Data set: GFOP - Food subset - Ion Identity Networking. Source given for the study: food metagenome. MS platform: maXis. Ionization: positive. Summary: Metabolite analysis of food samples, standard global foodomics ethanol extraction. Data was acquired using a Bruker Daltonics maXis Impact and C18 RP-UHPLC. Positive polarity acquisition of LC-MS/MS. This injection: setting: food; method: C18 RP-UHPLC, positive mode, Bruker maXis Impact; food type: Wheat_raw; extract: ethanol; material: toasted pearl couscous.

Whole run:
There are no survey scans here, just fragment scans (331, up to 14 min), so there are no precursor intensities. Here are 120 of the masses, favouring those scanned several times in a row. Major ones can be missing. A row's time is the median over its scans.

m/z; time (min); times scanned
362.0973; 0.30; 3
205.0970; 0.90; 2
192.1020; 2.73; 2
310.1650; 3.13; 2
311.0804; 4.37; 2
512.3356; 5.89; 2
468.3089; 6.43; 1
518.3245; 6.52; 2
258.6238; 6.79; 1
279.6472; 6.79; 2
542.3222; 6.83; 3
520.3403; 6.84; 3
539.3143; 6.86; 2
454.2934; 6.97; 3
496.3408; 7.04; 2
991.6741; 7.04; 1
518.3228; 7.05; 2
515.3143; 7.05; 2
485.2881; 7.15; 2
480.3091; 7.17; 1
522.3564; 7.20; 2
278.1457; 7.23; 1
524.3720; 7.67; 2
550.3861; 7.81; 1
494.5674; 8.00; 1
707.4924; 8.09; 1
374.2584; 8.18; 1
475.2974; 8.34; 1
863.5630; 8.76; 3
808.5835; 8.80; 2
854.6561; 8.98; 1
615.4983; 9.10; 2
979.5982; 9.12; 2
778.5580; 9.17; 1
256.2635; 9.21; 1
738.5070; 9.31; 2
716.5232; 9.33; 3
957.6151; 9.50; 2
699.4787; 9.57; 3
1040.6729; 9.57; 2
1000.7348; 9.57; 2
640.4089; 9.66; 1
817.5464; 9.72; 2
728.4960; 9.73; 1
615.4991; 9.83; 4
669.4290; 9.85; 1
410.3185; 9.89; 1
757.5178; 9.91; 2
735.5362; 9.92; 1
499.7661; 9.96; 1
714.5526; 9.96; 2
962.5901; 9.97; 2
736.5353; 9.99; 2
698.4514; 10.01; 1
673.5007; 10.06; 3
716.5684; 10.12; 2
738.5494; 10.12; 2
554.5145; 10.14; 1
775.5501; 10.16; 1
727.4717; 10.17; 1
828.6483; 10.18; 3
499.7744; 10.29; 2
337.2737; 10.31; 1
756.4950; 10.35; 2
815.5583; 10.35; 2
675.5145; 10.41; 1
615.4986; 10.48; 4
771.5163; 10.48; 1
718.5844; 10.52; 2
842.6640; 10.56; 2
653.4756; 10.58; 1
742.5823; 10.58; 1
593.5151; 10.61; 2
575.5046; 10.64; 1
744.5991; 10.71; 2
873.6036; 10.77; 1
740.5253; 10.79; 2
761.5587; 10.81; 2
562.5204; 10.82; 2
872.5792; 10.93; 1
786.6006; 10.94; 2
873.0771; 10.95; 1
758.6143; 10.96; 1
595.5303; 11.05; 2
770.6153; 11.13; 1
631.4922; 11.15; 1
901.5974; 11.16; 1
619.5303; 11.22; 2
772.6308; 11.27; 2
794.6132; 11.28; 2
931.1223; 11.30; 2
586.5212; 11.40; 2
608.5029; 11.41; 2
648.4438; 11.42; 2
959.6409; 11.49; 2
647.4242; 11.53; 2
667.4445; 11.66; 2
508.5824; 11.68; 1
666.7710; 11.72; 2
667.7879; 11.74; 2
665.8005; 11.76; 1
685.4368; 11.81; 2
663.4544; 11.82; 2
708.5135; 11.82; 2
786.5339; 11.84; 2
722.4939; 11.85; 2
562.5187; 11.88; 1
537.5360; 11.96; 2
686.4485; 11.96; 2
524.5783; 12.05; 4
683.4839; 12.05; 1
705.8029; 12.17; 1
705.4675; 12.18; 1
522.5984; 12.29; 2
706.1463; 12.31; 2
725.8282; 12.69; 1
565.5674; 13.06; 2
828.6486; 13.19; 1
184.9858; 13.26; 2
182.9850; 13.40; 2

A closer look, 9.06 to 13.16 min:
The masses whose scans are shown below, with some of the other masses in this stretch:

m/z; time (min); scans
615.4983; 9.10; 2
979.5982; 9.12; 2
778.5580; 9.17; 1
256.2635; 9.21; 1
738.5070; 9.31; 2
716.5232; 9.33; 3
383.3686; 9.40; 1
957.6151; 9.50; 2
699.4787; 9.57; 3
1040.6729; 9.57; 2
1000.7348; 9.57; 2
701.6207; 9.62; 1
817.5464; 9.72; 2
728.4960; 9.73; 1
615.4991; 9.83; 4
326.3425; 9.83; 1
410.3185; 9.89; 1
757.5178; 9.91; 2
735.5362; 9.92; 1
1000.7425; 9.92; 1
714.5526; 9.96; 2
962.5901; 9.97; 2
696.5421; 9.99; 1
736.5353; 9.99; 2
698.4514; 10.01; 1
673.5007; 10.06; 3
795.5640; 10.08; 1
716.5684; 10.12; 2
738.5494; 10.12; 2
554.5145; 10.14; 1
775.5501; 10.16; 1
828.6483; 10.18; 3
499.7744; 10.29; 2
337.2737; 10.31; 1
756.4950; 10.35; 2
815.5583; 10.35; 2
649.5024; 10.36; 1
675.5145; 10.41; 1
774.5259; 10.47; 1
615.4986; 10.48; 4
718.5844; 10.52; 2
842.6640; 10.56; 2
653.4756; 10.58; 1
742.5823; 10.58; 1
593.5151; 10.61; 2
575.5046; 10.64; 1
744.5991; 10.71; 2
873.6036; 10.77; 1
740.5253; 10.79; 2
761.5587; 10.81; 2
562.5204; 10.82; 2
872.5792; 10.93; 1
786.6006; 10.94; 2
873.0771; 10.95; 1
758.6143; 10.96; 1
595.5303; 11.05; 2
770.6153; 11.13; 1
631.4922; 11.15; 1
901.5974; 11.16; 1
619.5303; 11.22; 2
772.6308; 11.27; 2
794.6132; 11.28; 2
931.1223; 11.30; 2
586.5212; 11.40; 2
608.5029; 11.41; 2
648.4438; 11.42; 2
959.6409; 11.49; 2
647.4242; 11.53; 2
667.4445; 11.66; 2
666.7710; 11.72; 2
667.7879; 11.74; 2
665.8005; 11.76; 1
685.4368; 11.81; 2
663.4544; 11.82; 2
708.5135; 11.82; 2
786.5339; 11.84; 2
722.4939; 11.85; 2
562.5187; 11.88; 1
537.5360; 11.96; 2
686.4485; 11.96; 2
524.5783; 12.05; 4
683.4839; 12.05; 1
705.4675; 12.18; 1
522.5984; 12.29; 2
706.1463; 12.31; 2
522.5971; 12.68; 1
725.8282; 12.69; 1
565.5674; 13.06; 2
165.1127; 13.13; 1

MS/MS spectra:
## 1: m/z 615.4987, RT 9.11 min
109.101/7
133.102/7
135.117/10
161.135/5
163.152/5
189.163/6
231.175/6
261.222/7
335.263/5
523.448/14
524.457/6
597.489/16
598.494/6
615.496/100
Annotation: C39H67O5+; most likely C39H66O5 as [M+H]+. No structure assigned.

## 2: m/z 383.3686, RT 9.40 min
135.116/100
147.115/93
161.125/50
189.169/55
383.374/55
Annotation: Composition C28H47+; not identified further. A better scan would help confirm this.

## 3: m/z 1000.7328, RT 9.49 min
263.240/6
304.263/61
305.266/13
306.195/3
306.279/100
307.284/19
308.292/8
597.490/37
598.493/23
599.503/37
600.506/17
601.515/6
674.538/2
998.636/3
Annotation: C59H103NO9P+; most likely C59H102NO9P as [M+H]+. No structure assigned. Estimated probability 0.71.
Peaks: 304.263 C20H34NO+ | 306.279 C20H36NO+ | 597.490 C42H63NO+• | 598.493 C35H69NO4P+ | 599.503 C39H67O4+
Possible structures for C59H102NO9P [M+H]+ (probability): CCC=CCC=CCC=CCCCCCCCC(=O)OC(COC(=O)CCCCCCCC=CCC=CCCCCC)COP(=O)(O)OCCNC(=O)CCCCCCCC=CCC=CCCCCC, p=0.12 | something else, p=0.88

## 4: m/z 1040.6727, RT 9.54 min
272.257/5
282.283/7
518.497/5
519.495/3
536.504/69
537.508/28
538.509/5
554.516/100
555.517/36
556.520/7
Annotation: Ion formula probably C52H98NO19+. Some main peaks are unassigned, so the spectrum may be mixed.

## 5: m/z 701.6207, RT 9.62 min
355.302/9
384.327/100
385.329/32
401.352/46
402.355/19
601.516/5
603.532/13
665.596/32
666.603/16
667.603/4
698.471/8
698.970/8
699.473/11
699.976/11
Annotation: Ion formula probably C44H81N2O4+.

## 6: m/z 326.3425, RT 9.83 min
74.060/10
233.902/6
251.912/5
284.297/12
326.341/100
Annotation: Composition C21H44NO+; not identified further. A better scan would help confirm this.

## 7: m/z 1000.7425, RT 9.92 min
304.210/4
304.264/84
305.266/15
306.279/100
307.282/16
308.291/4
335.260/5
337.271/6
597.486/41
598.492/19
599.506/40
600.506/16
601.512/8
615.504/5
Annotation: C59H103NO9P+; most likely C59H102NO9P as [M+H]+. No structure assigned. Estimated probability 0.71.
Peaks: 306.279 C20H36NO+ | 599.506 C42H65NO+•
Possible structures for C59H102NO9P [M+H]+ (probability): CCC=CCC=CCC=CCCCCCCCC(=O)OC(COC(=O)CCCCCCCC=CCC=CCCCCC)COP(=O)(O)OCCNC(=O)CCCCCCCC=CCC=CCCCCC, p=0.12 | something else, p=0.88

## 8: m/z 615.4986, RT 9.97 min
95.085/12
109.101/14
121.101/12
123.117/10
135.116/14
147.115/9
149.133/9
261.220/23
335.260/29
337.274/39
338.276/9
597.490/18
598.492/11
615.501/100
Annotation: By mass alone: 135.116 C10H15+, 123.117 C9H15+, 121.101 C9H13+, 109.101 C8H13+, 95.085 C7H11+. No confident formula. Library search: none.

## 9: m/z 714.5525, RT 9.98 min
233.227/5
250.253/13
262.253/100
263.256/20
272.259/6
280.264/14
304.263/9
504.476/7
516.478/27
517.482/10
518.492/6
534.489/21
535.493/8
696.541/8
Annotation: Tentatively the lipid HexCer 34:2;O3 (C40H75NO9, [M+H]+). Estimated probability 0.53.
Peaks: 233.227 C17H29+ | 250.253 C17H32N+ | 262.253 C18H32N+ | 272.259 C16H34NO2+ | 304.263 C20H34NO+ | 504.476 C33H62NO2+ | 516.478 C34H62NO2+ (C6H14O7 lost) | 518.492 C34H64NO2+ (C6H12O7 lost) | 696.541 C40H74NO8+ (H2O lost)

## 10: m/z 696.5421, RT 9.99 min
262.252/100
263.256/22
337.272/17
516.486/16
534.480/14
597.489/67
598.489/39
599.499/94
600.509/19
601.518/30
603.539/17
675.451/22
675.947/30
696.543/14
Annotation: Tentatively the lipid HexCer 34:3;O2 (C40H73NO8, [M+H]+).

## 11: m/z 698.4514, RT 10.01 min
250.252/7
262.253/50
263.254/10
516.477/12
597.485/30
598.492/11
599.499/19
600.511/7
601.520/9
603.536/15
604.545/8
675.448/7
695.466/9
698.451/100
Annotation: No confident formula. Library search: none.

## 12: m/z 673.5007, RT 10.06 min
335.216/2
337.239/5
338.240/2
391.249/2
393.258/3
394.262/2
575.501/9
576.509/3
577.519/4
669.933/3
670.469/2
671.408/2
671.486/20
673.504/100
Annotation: Ion formula probably C39H70NaO7+.

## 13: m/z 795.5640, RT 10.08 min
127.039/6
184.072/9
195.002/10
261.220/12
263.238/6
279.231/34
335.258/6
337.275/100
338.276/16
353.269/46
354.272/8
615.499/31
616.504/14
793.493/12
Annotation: Losses from the precursor: C6H12O6 to 615.499. By mass alone: 127.039 C6H7O3+. No confident formula. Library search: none.

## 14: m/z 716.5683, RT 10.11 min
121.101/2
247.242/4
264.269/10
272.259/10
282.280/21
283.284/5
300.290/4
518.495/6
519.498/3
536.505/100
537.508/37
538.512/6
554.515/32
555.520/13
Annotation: Composition C40H78NO9+; not identified further.

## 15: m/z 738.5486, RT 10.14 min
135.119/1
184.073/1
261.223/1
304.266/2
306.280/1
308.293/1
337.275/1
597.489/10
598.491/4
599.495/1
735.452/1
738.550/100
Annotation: Ion formula probably C40H77NNaO9+. This ion alone may not settle the call. Estimated probability 0.83.
Peaks: 597.489 C39H65O4+ | 738.550 C40H77NNaO9+ precursor

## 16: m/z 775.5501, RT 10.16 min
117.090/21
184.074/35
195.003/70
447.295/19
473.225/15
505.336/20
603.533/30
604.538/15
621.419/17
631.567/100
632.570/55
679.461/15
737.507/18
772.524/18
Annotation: No confident formula. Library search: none.

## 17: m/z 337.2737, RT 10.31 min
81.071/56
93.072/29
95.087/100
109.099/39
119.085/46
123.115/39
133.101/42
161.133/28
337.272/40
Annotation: Composition C21H37O3+; not identified further.

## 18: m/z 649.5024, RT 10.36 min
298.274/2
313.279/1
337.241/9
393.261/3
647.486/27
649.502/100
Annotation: Ion formula probably C37H70NaO7+.

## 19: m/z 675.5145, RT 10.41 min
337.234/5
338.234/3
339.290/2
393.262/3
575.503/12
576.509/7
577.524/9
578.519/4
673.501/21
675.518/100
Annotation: Composition C39H72NaO7+; not identified further.

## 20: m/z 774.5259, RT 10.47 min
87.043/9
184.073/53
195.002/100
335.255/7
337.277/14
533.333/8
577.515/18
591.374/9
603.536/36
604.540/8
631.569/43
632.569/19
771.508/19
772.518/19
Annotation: Ion formula probably C41H77NO10P+.

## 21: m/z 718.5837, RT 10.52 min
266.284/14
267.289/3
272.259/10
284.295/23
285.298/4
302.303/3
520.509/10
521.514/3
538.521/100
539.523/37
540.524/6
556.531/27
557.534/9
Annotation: Composition C40H80NO9+; not identified further.

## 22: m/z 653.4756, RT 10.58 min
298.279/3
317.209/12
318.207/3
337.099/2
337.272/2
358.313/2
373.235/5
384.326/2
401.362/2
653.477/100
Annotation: Ion formula probably C39H66NaO6+.
Peaks: 317.209 C20H29O3+ | 337.272 C21H37O3+ | 401.362 C24H49O4+ | 653.477 C39H66NaO6+ precursor

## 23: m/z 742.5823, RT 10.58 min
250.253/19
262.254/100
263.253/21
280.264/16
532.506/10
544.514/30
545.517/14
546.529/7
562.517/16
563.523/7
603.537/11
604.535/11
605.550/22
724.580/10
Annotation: Ion formula probably C42H80NO9+. A better scan would help confirm this.

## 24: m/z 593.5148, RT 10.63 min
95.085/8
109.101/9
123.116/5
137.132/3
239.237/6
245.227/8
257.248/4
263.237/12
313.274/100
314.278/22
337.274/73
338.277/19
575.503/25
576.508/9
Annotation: Ion formula probably C37H69O5+.
Peaks: 95.085 C7H11+ | 109.101 C8H13+ | 123.116 C9H15+ | 239.237 C16H31O+ | 245.227 C18H29+ | 263.237 C18H31O+ | 313.274 C19H37O3+ | 337.274 C21H37O3+ | 575.503 C37H67O4+ (H2O lost)

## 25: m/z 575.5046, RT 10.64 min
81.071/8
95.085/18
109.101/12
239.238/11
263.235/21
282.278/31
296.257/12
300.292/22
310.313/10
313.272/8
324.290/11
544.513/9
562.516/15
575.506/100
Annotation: By mass alone: 109.101 C8H13+, 95.085 C7H11+. No confident formula. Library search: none.

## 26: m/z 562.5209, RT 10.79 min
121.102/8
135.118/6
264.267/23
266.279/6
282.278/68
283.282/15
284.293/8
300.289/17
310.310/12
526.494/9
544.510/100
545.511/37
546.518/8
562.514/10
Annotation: Composition C36H68NO3+; not identified further.

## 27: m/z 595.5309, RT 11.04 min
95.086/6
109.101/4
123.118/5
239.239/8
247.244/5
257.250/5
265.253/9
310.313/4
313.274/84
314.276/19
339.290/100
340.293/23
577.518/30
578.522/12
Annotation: Losses from the precursor: H2O to 577.518. Formula candidates: C37H71O5+, score 0.94. Top candidate: [M+H]+ of C37H70O5. If C37H71O5+: fragment formulas: 577.518 C37H69O4+, 339.290 C21H39O3+, 313.274 C19H37O3+, 265.253 C18H33O+, 95.086 C7H11+. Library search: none.

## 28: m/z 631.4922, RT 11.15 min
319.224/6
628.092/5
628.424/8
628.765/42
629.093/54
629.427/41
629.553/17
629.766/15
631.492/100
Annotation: Ion formula probably C37H68NaO6+. Some main peaks are unassigned, so the spectrum may be mixed.

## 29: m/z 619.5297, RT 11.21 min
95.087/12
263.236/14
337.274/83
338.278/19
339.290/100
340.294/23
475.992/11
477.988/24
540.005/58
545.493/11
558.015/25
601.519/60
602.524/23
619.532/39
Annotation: C39H71O5+; most likely C39H70O5 as [M+H]+. No structure assigned.

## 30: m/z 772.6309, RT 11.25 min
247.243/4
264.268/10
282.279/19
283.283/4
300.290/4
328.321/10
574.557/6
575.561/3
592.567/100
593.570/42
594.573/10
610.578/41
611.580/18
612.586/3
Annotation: C44H86NO9+; most likely C44H85NO9 as [M+H]+. No structure assigned. Estimated probability 0.99. Class: Sphingolipids.
Peaks: 264.268 C18H34N+ | 282.279 C18H36NO+ | 328.321 C20H42NO2+ | 574.557 C38H72NO2+ (C6H14O7 lost) | 592.567 C38H74NO3+ (C6H12O6 lost)

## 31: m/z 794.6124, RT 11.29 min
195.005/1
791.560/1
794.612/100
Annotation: Appears at about the same time as scan 30, and together they fit one molecule, C44H85NO9, as [M+H]+ there and [M+Na]+ here. Tentatively the lipid HexCer 38:1;O3 (C44H85NO9, [M+Na]+). This ion alone may not settle the call. Estimated probability 0.92.

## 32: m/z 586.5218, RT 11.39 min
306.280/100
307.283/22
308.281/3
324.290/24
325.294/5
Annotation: Composition C38H68NO3+; not identified further. A better scan would help confirm this.

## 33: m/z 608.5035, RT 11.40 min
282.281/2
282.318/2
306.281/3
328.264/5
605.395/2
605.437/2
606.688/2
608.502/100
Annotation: Composition C38H67NNaO3+; not identified further. This ion alone may not settle the call.

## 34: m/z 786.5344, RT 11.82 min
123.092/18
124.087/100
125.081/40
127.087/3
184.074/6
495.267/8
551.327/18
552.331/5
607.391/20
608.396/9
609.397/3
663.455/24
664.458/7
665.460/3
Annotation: By mass alone: 125.081 C5H9N4+, 124.087 C6H10N3+, 123.092 C7H11N2+. No confident formula. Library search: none.

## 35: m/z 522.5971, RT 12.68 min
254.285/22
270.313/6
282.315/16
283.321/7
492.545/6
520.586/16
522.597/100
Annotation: Composition C36H76N+; not identified further. A better scan would help confirm this.

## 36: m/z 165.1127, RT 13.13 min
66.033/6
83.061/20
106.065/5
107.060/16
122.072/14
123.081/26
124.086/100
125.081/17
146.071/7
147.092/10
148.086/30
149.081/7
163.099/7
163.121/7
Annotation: Losses from the precursor: NH3 to 148.086. By mass alone: 124.086 C6H10N3+, 107.060 C6H7N2+, 106.065 C7H8N+, 83.061 C4H7N2+. No confident formula. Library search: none.

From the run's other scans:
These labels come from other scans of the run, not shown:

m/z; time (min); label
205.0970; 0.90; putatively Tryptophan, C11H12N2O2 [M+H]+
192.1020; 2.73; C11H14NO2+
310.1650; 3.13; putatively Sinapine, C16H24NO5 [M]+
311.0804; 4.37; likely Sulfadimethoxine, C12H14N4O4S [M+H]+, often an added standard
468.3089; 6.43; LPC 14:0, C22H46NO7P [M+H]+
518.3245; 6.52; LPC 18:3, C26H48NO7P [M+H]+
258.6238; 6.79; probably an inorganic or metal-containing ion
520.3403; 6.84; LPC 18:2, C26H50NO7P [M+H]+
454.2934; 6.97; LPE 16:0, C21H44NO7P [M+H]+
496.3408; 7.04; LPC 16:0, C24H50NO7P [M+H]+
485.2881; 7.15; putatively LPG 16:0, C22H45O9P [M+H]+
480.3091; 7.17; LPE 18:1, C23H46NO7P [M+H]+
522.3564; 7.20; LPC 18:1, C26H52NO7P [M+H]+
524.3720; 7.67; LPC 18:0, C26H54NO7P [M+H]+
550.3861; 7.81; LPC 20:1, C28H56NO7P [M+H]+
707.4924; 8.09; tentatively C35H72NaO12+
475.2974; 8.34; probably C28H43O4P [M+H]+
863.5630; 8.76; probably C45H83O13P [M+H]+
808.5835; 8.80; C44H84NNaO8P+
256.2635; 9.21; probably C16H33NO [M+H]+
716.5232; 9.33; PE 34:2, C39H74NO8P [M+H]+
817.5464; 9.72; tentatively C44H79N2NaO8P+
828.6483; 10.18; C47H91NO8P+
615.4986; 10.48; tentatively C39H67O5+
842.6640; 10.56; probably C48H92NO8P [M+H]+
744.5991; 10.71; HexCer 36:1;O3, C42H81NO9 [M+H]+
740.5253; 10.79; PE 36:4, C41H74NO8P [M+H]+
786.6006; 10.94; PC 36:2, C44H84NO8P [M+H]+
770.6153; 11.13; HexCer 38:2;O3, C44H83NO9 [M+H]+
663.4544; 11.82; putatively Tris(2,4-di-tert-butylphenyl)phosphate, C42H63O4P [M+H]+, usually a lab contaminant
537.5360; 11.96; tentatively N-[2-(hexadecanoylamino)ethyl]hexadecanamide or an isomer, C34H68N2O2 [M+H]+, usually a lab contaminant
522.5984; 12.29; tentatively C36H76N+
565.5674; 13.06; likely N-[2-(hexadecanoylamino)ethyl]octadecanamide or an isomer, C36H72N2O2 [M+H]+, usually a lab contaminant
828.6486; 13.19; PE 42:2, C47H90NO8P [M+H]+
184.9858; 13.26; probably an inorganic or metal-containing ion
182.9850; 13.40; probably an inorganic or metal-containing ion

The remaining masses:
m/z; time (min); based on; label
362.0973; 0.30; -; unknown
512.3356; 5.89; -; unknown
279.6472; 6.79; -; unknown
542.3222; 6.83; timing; probably [M+Na]+ of the molecule that gives 520.3403 (LPC 18:2)
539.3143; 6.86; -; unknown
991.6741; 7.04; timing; probably [2M+H]+ of the molecule that gives 496.3408 (LPC 16:0)
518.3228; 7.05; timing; probably [M+Na]+ of the molecule that gives 496.3408 (LPC 16:0)
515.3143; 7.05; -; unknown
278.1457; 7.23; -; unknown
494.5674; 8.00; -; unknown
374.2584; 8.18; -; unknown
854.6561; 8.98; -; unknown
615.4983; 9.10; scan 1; probably C39H66O5 [M+H]+
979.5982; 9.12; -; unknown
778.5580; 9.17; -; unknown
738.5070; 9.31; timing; probably [M+Na]+ of the molecule that gives 716.5232 (PE 34:2)
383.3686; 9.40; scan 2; probably C28H47+
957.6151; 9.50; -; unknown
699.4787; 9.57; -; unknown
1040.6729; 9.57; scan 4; tentatively C52H98NO19+ (the spectrum may be mixed)
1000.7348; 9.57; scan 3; probably C59H102NO9P [M+H]+
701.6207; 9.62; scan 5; tentatively C44H81N2O4+
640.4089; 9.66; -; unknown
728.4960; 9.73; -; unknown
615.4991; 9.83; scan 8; unknown
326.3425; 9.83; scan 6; probably C21H44NO+
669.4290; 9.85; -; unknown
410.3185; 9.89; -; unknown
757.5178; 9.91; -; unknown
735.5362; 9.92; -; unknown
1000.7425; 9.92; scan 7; probably C59H102NO9P [M+H]+
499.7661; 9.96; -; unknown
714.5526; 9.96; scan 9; tentatively HexCer 34:2;O3, C40H75NO9 [M+H]+
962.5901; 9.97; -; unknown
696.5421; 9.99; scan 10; tentatively HexCer 34:3;O2, C40H73NO8 [M+H]+
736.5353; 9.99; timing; probably [M+Na]+ of the molecule that gives 714.5526 (tentatively HexCer 34:2;O3)
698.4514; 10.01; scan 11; unknown
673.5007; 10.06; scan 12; tentatively C39H70NaO7+
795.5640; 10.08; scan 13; unknown
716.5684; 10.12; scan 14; probably C40H78NO9+
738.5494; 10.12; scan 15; tentatively C40H77NNaO9+
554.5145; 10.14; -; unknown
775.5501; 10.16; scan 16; unknown
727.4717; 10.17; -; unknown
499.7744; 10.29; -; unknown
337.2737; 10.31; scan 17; probably C21H37O3+
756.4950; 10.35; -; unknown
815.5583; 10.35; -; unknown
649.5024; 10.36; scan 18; tentatively C37H70NaO7+
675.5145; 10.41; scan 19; probably C39H72NaO7+
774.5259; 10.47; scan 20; tentatively C41H77NO10P+
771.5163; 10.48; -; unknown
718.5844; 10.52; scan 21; probably C40H80NO9+
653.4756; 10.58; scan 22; tentatively C39H66NaO6+
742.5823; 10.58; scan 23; tentatively C42H80NO9+
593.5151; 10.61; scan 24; tentatively C37H69O5+
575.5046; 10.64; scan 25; unknown
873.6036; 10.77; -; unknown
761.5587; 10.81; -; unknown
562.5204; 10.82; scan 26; probably C36H68NO3+
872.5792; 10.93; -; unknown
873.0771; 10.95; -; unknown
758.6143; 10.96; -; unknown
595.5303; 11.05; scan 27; unknown
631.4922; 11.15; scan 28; tentatively C37H68NaO6+ (the spectrum may be mixed)
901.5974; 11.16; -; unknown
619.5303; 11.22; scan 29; probably C39H70O5 [M+H]+
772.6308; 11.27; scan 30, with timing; probably [M+H]+ of the molecule that gives 794.6132 (tentatively HexCer 38:1;O3)
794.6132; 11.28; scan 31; tentatively HexCer 38:1;O3, C44H85NO9 [M+Na]+
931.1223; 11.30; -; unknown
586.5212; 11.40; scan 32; probably C38H68NO3+
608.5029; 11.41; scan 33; probably C38H67NNaO3+
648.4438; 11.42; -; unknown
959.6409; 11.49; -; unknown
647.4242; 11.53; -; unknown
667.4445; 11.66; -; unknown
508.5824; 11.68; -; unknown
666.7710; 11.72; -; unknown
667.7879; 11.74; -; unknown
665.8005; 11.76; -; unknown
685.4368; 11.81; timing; probably [M+Na]+ of the molecule that gives 663.4544 (putatively Tris(2,4-di-tert-butylphenyl)phosphate), usually a lab contaminant
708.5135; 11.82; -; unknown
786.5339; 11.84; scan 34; unknown
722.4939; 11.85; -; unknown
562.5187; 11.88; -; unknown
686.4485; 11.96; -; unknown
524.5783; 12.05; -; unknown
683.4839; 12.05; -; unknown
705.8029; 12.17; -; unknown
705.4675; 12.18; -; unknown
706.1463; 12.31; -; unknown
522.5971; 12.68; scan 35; probably C36H76N+
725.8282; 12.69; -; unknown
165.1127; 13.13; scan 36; unknown

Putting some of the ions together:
- At 6.84 min, 2 masses probably come from one molecule, LPC 18:2 (C26H50NO7P): 520.3403 [M+H]+ and 542.3222 [M+Na]+.
- At 7.04 min, 3 masses probably come from one molecule, LPC 16:0 (C24H50NO7P): 496.3408 [M+H]+, 518.3228 [M+Na]+ and 991.6741 [2M+H]+.
- At 9.33 min, 2 masses probably come from one molecule, PE 34:2 (C39H74NO8P): 716.5232 [M+H]+ and 738.5070 [M+Na]+.
- At 9.96 min, 2 masses probably come from one molecule, tentatively HexCer 34:2;O3 (C40H75NO9): 714.5526 [M+H]+ and 736.5353 [M+Na]+.
- At 11.28 min, 2 masses probably come from one molecule, tentatively HexCer 38:1;O3 (C44H85NO9): 794.6132 [M+Na]+ and 772.6308 [M+H]+.
- At 11.82 min, 2 masses probably come from one molecule, putatively Tris(2,4-di-tert-butylphenyl)phosphate (C42H63O4P), usually a lab contaminant: 663.4544 [M+H]+ and 685.4368 [M+Na]+.